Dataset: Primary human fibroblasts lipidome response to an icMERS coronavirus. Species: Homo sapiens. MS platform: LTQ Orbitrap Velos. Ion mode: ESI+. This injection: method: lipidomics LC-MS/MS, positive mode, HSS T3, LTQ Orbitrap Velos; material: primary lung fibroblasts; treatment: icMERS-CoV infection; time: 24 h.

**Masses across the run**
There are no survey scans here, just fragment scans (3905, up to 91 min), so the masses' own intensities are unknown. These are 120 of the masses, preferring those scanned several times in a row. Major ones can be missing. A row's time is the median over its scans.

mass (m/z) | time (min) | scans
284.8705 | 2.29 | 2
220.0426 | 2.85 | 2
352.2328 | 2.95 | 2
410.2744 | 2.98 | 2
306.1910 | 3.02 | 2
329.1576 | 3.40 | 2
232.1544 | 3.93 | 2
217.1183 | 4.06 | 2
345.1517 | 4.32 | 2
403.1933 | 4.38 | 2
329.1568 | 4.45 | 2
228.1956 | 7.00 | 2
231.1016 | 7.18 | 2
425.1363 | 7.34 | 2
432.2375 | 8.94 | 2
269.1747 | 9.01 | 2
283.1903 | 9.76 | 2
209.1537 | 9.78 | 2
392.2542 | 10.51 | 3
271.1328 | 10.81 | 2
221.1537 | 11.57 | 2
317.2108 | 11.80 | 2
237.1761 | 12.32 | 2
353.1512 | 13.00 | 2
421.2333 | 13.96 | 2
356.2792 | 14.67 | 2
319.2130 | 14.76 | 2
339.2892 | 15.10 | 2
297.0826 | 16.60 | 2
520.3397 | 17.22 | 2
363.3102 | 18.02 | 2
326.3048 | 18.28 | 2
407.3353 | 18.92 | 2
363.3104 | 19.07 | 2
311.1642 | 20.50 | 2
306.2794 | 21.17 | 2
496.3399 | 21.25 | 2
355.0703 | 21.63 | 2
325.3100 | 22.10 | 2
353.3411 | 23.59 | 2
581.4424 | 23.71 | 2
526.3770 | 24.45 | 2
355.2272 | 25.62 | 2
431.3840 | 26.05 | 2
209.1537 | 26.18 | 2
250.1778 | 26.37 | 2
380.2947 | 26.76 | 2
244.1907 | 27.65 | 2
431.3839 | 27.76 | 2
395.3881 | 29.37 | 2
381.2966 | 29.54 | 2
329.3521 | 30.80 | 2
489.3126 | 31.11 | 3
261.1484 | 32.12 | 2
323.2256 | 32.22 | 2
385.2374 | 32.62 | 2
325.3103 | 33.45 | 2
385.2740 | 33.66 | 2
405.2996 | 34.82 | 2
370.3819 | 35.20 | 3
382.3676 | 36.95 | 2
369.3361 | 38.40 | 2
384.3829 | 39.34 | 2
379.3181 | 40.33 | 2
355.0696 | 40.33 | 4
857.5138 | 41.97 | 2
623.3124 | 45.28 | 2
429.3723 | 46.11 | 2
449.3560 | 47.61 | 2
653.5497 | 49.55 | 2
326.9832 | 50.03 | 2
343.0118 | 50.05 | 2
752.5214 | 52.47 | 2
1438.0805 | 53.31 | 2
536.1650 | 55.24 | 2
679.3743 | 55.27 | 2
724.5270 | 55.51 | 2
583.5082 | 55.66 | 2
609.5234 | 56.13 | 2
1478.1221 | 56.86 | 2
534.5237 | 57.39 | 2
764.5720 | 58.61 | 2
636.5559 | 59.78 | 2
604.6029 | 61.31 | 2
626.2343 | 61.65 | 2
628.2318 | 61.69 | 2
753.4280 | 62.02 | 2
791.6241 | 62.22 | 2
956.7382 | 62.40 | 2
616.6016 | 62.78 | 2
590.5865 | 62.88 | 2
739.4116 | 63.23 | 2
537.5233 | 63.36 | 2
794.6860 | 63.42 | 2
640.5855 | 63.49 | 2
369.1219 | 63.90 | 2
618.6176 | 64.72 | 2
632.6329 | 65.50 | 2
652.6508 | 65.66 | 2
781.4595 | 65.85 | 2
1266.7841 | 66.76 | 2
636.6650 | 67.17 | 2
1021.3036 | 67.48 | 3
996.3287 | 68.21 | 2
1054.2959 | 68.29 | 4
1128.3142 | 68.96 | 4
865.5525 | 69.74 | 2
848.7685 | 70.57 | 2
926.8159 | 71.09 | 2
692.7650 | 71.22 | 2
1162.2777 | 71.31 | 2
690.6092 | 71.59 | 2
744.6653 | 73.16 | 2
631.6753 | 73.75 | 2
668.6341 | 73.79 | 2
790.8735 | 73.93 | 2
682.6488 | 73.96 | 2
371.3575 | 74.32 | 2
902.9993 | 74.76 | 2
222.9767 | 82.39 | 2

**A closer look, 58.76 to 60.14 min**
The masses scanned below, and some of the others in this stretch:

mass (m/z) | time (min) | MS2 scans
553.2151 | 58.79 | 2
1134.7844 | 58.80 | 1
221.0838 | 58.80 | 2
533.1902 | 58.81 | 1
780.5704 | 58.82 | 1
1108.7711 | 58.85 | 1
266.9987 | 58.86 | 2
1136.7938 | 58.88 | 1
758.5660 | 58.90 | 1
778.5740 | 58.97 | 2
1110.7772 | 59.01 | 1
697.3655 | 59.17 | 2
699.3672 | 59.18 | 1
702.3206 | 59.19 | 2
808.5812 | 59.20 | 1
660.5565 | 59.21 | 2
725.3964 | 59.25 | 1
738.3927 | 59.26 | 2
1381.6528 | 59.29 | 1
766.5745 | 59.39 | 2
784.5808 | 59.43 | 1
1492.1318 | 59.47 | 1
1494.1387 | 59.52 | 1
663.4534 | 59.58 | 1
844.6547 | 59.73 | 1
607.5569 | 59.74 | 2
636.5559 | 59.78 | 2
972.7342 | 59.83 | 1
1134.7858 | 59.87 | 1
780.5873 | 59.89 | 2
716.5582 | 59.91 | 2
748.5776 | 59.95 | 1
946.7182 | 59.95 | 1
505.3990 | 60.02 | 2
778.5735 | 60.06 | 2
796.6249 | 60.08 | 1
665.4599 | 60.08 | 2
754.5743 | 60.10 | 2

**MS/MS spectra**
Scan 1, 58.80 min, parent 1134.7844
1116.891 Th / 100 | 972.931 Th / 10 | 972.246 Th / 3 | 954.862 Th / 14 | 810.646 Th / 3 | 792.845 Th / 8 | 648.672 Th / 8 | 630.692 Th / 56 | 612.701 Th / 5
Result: Ion formula probably C60H112NO18+. A better scan would help confirm this. Some main peaks are unassigned, so the spectrum may be mixed.

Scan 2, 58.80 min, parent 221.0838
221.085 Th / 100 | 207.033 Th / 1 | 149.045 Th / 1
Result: Reads as siloxane background ion.

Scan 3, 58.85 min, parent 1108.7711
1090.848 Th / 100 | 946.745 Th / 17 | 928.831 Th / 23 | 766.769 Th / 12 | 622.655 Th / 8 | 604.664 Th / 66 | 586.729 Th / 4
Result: Ion formula probably C58H110NO18+. A better scan would help confirm this. Some main peaks are unassigned, so the spectrum may be mixed.

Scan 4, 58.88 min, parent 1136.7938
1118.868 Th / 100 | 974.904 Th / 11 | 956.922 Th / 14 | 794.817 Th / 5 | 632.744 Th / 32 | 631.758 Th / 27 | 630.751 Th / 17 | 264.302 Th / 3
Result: Ion formula probably C60H112NO18+. The selected precursor is its M+2 isotope peak.

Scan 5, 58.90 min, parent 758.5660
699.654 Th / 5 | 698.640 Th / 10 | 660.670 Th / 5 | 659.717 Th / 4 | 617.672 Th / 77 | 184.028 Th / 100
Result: Ion formula probably C42H81NO8P+. A better scan would help confirm this.
Fragment ions:
m/z 184.028 C8H9O3P+•

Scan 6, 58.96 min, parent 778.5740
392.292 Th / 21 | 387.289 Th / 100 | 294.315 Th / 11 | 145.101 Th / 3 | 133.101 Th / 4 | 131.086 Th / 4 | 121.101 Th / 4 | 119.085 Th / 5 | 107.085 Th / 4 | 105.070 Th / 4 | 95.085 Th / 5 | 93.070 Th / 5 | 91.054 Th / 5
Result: Composition C45H81NO7P+; not identified further. Likely class: Glycerophospholipids.
Fragment ions:
m/z 91.054 C7H7+
m/z 93.070 C7H9+
m/z 95.085 C7H11+
m/z 105.070 C8H9+
m/z 119.085 C9H11+
m/z 121.101 C9H13+
m/z 131.086 C10H11+
m/z 133.101 C10H13+
m/z 294.315 C20H40N+
m/z 387.289 C25H39O3+
m/z 392.292 C20H43NO4P+

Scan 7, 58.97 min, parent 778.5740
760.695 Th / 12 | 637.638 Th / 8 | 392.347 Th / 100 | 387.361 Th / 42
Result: Composition C45H81NO7P+; not identified further. A better scan would help confirm this.

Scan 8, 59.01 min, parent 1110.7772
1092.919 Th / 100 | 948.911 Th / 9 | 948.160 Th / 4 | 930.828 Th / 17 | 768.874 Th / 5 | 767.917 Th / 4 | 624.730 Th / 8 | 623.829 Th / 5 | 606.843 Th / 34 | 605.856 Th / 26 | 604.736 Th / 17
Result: Ion formula probably C58H110NO18+. The selected precursor is its M+2 isotope peak.

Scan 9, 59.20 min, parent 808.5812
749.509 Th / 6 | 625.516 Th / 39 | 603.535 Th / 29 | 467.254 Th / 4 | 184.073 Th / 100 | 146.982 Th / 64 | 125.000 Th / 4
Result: Ion formula probably C44H84NNaO8P+. A better scan would help confirm this.
Fragment ions:
m/z 146.982 C2H5NaO4P+
m/z 467.254 C23H41NaO6P+
m/z 603.535 C39H71O4+
m/z 749.509 C41H75NaO8P+

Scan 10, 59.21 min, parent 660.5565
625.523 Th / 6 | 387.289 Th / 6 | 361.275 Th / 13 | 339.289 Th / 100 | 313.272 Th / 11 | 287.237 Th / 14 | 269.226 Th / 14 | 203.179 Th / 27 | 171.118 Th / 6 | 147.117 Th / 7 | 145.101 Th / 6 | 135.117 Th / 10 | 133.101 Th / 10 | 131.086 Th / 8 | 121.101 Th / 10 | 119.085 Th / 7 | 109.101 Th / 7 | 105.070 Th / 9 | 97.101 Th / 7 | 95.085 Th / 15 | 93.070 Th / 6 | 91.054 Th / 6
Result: Ion formula probably C41H74NO5+.
Fragment ions:
m/z 91.054 C7H7+
m/z 93.070 C7H9+
m/z 95.085 C7H11+
m/z 97.101 C7H13+
m/z 105.070 C8H9+
m/z 109.101 C8H13+
m/z 119.085 C9H11+
m/z 121.101 C9H13+
m/z 131.086 C10H11+
m/z 133.101 C10H13+
m/z 135.117 C10H15+
m/z 145.101 C11H13+
m/z 147.117 C11H15+
m/z 203.179 C15H23+
m/z 269.226 C20H29+
m/z 287.237 C20H31O+
m/z 339.289 C21H39O3+
m/z 361.275 C26H35N+•
m/z 387.289 C25H39O3+

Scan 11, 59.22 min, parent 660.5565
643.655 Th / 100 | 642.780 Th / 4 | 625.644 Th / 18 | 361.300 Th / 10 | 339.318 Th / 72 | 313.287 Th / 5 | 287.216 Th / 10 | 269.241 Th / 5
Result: Composition C41H74NO5+; not identified further. A better scan would help confirm this. Some main peaks are unassigned, so the spectrum may be mixed.

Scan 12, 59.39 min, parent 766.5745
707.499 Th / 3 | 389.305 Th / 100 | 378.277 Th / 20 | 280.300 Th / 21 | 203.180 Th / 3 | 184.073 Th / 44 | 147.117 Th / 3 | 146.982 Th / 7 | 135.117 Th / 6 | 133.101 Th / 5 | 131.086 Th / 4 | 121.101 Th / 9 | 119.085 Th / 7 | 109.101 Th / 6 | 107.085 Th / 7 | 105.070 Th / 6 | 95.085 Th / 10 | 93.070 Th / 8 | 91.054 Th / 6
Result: Composition C44H81NO7P+; not identified further. Likely class: Glycerophospholipids.
Fragment ions:
m/z 91.054 C7H7+
m/z 93.070 C7H9+
m/z 95.085 C7H11+
m/z 105.070 C8H9+
m/z 107.085 C8H11+
m/z 109.101 C8H13+
m/z 119.085 C9H11+
m/z 121.101 C9H13+
m/z 133.101 C10H13+
m/z 135.117 C10H15+
m/z 184.073 C5H15NO4P+
m/z 280.300 C19H38N+
m/z 378.277 C19H41NO4P+
m/z 389.305 C25H41O3+

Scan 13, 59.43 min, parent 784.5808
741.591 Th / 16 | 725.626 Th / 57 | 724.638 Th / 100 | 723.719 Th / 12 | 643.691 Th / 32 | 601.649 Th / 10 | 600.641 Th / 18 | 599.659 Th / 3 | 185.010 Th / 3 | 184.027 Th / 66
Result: Ion formula probably C44H83NO8P+. A better scan would help confirm this. Some main peaks are unassigned, so the spectrum may be mixed.

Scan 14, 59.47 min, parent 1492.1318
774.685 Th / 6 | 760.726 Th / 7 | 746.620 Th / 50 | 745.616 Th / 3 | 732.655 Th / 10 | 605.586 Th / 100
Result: Ion formula probably C82H161N2O16P2+. Another ion of the same compound would help confirm this. Some main peaks are unassigned, so the spectrum may be mixed.

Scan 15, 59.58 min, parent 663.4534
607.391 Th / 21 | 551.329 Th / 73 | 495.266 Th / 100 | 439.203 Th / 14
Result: Likely Tris(2,4-di-tert-butylphenyl)phosphate, CC(C)(C)c1ccc(OP(=O)(Oc2ccc(C(C)(C)C)cc2C(C)(C)C)Oc2ccc(C(C)(C)C)cc2C(C)(C)C)c(C(C)(C)C)c1 (C42H63O4P, [M+H]+).
Fragment ions:
m/z 439.203 C26H32O4P+
m/z 495.266 C30H40O4P+
m/z 551.329 C34H48O4P+
m/z 607.391 C38H56O4P+
Chance of each structure for C42H63O4P [M+H]+:
Tris(2,4-di-tert-butylphenyl)phosphate, CC(C)(C)c1ccc(OP(=O)(Oc2ccc(C(C)(C)C)cc2C(C)(C)C)Oc2ccc(C(C)(C)C)cc2C(C)(C)C)c(C(C)(C)C)c1 (0.80)
tris(3,5-ditert-butylphenyl) phosphate, CC(C)(C)c1cc(OP(=O)(Oc2cc(C(C)(C)C)cc(C(C)(C)C)c2)Oc2cc(C(C)(C)C)cc(C(C)(C)C)c2)cc(C(C)(C)C)c1 (0.04)
none of these (0.16)

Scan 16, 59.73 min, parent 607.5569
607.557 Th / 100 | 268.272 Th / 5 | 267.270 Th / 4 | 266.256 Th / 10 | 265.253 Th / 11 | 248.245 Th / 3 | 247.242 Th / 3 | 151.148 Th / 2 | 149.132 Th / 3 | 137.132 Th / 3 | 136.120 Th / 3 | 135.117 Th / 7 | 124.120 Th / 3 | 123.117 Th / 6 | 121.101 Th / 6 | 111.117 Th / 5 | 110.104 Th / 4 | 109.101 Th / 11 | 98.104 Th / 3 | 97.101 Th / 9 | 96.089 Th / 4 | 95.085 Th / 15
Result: By mass alone: 151.148 C11H19+, 149.132 C11H17+, 137.132 C10H17+, 135.117 C10H15+, 123.117 C9H15+, 121.101 C9H13+, 111.117 C8H15+, 109.101 C8H13+, 97.101 C7H13+, 95.085 C7H11+. No formula scored well. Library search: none.

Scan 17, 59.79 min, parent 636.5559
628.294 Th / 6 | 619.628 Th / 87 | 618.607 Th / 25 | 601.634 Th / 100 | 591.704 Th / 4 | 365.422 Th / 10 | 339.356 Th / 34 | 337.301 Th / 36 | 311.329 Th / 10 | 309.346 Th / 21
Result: Composition C39H74NO5+; not identified further. A better scan would help confirm this. Some main peaks are unassigned, so the spectrum may be mixed.

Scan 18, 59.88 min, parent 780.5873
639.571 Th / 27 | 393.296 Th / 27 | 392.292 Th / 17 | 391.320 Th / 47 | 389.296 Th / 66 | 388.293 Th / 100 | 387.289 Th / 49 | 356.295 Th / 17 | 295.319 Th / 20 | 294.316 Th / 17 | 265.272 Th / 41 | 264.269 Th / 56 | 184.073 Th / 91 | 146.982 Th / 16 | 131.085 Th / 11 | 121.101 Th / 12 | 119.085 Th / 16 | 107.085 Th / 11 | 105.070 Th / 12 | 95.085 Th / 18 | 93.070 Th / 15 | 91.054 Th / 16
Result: By mass alone: 131.085 C10H11+, 121.101 C9H13+, 119.085 C9H11+, 107.085 C8H11+, 105.070 C8H9+, 95.085 C7H11+, 93.070 C7H9+, 91.054 C7H7+. Possible markers: 91.054 (benzyl or tropylium). No formula scored well. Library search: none.

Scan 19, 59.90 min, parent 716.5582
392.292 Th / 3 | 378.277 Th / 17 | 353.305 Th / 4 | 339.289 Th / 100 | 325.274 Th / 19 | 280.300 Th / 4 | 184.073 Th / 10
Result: Likely formula C40H78NO7P ([M+H]+, ion C40H79NO7P+). Likely class: Glycerophospholipids.
Fragment ions:
m/z 184.073 C5H15NO4P+
m/z 325.274 C20H37O3+
m/z 339.289 C21H39O3+
m/z 353.305 C22H41O3+
m/z 378.277 C19H41NO4P+

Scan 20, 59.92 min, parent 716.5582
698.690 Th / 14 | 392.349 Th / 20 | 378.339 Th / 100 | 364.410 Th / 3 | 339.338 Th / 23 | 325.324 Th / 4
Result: Composition C40H79NO7P+; not identified further. Likely class: Glycerophospholipids. A better scan would help confirm this.

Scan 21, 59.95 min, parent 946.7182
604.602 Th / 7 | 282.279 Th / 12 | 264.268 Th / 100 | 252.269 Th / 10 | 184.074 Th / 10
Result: Likely formula C52H99NO13 ([M+H]+, ion C52H100NO13+). Likely class: Sphingolipids.
Fragment ions:
m/z 252.269 C17H34N+
m/z 264.268 C18H34N+
m/z 282.279 C18H36NO+
m/z 604.602 C40H78NO2+

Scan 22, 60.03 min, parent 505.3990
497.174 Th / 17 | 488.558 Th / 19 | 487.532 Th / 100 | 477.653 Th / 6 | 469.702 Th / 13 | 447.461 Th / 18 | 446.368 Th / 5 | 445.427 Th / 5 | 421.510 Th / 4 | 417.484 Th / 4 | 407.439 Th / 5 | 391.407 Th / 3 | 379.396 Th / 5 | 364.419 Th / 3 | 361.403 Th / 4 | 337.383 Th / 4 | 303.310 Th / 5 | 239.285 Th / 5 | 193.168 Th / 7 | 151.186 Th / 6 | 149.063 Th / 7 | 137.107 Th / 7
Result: Ion formula probably C30H53N2O4+. A better scan would help confirm this. Some main peaks are unassigned, so the spectrum may be mixed.

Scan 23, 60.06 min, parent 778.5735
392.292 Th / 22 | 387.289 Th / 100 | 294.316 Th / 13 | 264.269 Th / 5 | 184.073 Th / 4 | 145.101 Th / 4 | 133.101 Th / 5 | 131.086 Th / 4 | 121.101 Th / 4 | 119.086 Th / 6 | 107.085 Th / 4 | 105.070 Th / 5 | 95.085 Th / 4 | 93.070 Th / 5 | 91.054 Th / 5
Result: Composition C45H81NO7P+; not identified further. Likely class: Glycerophospholipids.
Fragment ions:
m/z 91.054 C7H7+
m/z 93.070 C7H9+
m/z 95.085 C7H11+
m/z 105.070 C8H9+
m/z 107.085 C8H11+
m/z 119.086 C9H11+
m/z 121.101 C9H13+
m/z 131.086 C10H11+
m/z 133.101 C10H13+
m/z 264.269 C18H34N+
m/z 294.316 C20H40N+
m/z 387.289 C25H39O3+
m/z 392.292 C20H43NO4P+

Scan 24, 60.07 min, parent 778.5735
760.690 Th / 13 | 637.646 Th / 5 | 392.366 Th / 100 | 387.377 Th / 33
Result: Composition C45H81NO7P+; not identified further. Likely class: Glycerophospholipids. A better scan would help confirm this.

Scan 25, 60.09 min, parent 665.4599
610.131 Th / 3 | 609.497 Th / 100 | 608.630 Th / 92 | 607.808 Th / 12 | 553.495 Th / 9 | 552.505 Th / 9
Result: Ion formula probably C42H64O4P+. The selected precursor is its M+2 isotope peak.

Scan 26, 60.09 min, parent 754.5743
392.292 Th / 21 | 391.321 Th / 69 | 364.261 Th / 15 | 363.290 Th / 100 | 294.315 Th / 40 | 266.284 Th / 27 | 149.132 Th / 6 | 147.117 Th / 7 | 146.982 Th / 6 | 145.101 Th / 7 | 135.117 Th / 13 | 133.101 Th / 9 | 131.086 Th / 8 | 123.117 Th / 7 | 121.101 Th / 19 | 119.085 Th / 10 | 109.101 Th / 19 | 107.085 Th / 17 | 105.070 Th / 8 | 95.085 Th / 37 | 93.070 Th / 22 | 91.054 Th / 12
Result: Composition C43H81NO7P+; not identified further. Likely class: Glycerophospholipids.
Fragment ions:
m/z 91.054 C7H7+
m/z 93.070 C7H9+
m/z 95.085 C7H11+
m/z 105.070 C8H9+
m/z 107.085 C8H11+
m/z 109.101 C8H13+
m/z 119.085 C9H11+
m/z 121.101 C9H13+
m/z 123.117 C9H15+
m/z 131.086 C10H11+
m/z 133.101 C10H13+
m/z 135.117 C10H15+
m/z 145.101 C11H13+
m/z 147.117 C11H15+
m/z 149.132 C11H17+
m/z 266.284 C18H36N+
m/z 294.315 C20H40N+
m/z 363.290 C23H39O3+
m/z 364.261 C18H39NO4P+
m/z 391.321 C25H43O3+
m/z 392.292 C20H43NO4P+

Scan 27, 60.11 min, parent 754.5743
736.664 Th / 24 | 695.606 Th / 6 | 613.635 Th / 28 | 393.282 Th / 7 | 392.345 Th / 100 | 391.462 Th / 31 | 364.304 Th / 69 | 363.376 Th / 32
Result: Ion formula probably C43H81NO7P+. A better scan would help confirm this.

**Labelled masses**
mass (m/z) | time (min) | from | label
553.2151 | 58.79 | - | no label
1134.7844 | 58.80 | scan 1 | tentatively C60H112NO18+ (the spectrum may be mixed)
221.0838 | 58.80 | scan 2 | probably a siloxane background ion
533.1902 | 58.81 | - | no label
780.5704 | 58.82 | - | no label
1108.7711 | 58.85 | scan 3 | tentatively C58H110NO18+ (the spectrum may be mixed)
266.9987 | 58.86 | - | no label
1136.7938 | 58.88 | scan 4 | perhaps an isotope peak of C60H112NO18+
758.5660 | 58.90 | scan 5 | tentatively C42H81NO8P+
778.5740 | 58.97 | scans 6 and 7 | C45H81NO7P+
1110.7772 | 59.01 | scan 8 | perhaps an isotope peak of C58H110NO18+
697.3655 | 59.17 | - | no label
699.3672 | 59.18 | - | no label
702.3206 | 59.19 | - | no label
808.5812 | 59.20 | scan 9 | tentatively C44H84NNaO8P+
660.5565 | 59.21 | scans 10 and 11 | tentatively C41H74NO5+
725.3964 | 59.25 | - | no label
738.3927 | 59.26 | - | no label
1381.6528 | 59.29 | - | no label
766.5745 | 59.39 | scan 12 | C44H81NO7P+
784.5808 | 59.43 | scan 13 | tentatively C44H83NO8P+ (the spectrum may be mixed)
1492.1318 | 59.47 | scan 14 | tentatively C82H161N2O16P2+ (the spectrum may be mixed)
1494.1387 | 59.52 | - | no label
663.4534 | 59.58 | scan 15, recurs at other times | likely Tris(2,4-di-tert-butylphenyl)phosphate, C42H63O4P [M+H]+, usually a lab contaminant (perhaps background, or a peak's tail)
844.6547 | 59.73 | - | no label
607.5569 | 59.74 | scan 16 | no label
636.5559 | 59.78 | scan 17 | probably C39H74NO5+ (the spectrum may be mixed)
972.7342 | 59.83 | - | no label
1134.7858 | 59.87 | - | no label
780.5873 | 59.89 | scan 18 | no label
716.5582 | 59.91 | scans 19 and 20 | probably C40H78NO7P [M+H]+
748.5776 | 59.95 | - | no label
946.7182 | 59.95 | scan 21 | probably C52H99NO13 [M+H]+
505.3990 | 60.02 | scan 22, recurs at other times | tentatively C30H53N2O4+ (the spectrum may be mixed) (perhaps background, or a peak's tail)
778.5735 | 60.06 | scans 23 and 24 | C45H81NO7P+
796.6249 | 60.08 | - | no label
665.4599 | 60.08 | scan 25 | perhaps an isotope peak of C42H64O4P+
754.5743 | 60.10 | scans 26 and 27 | C43H81NO7P+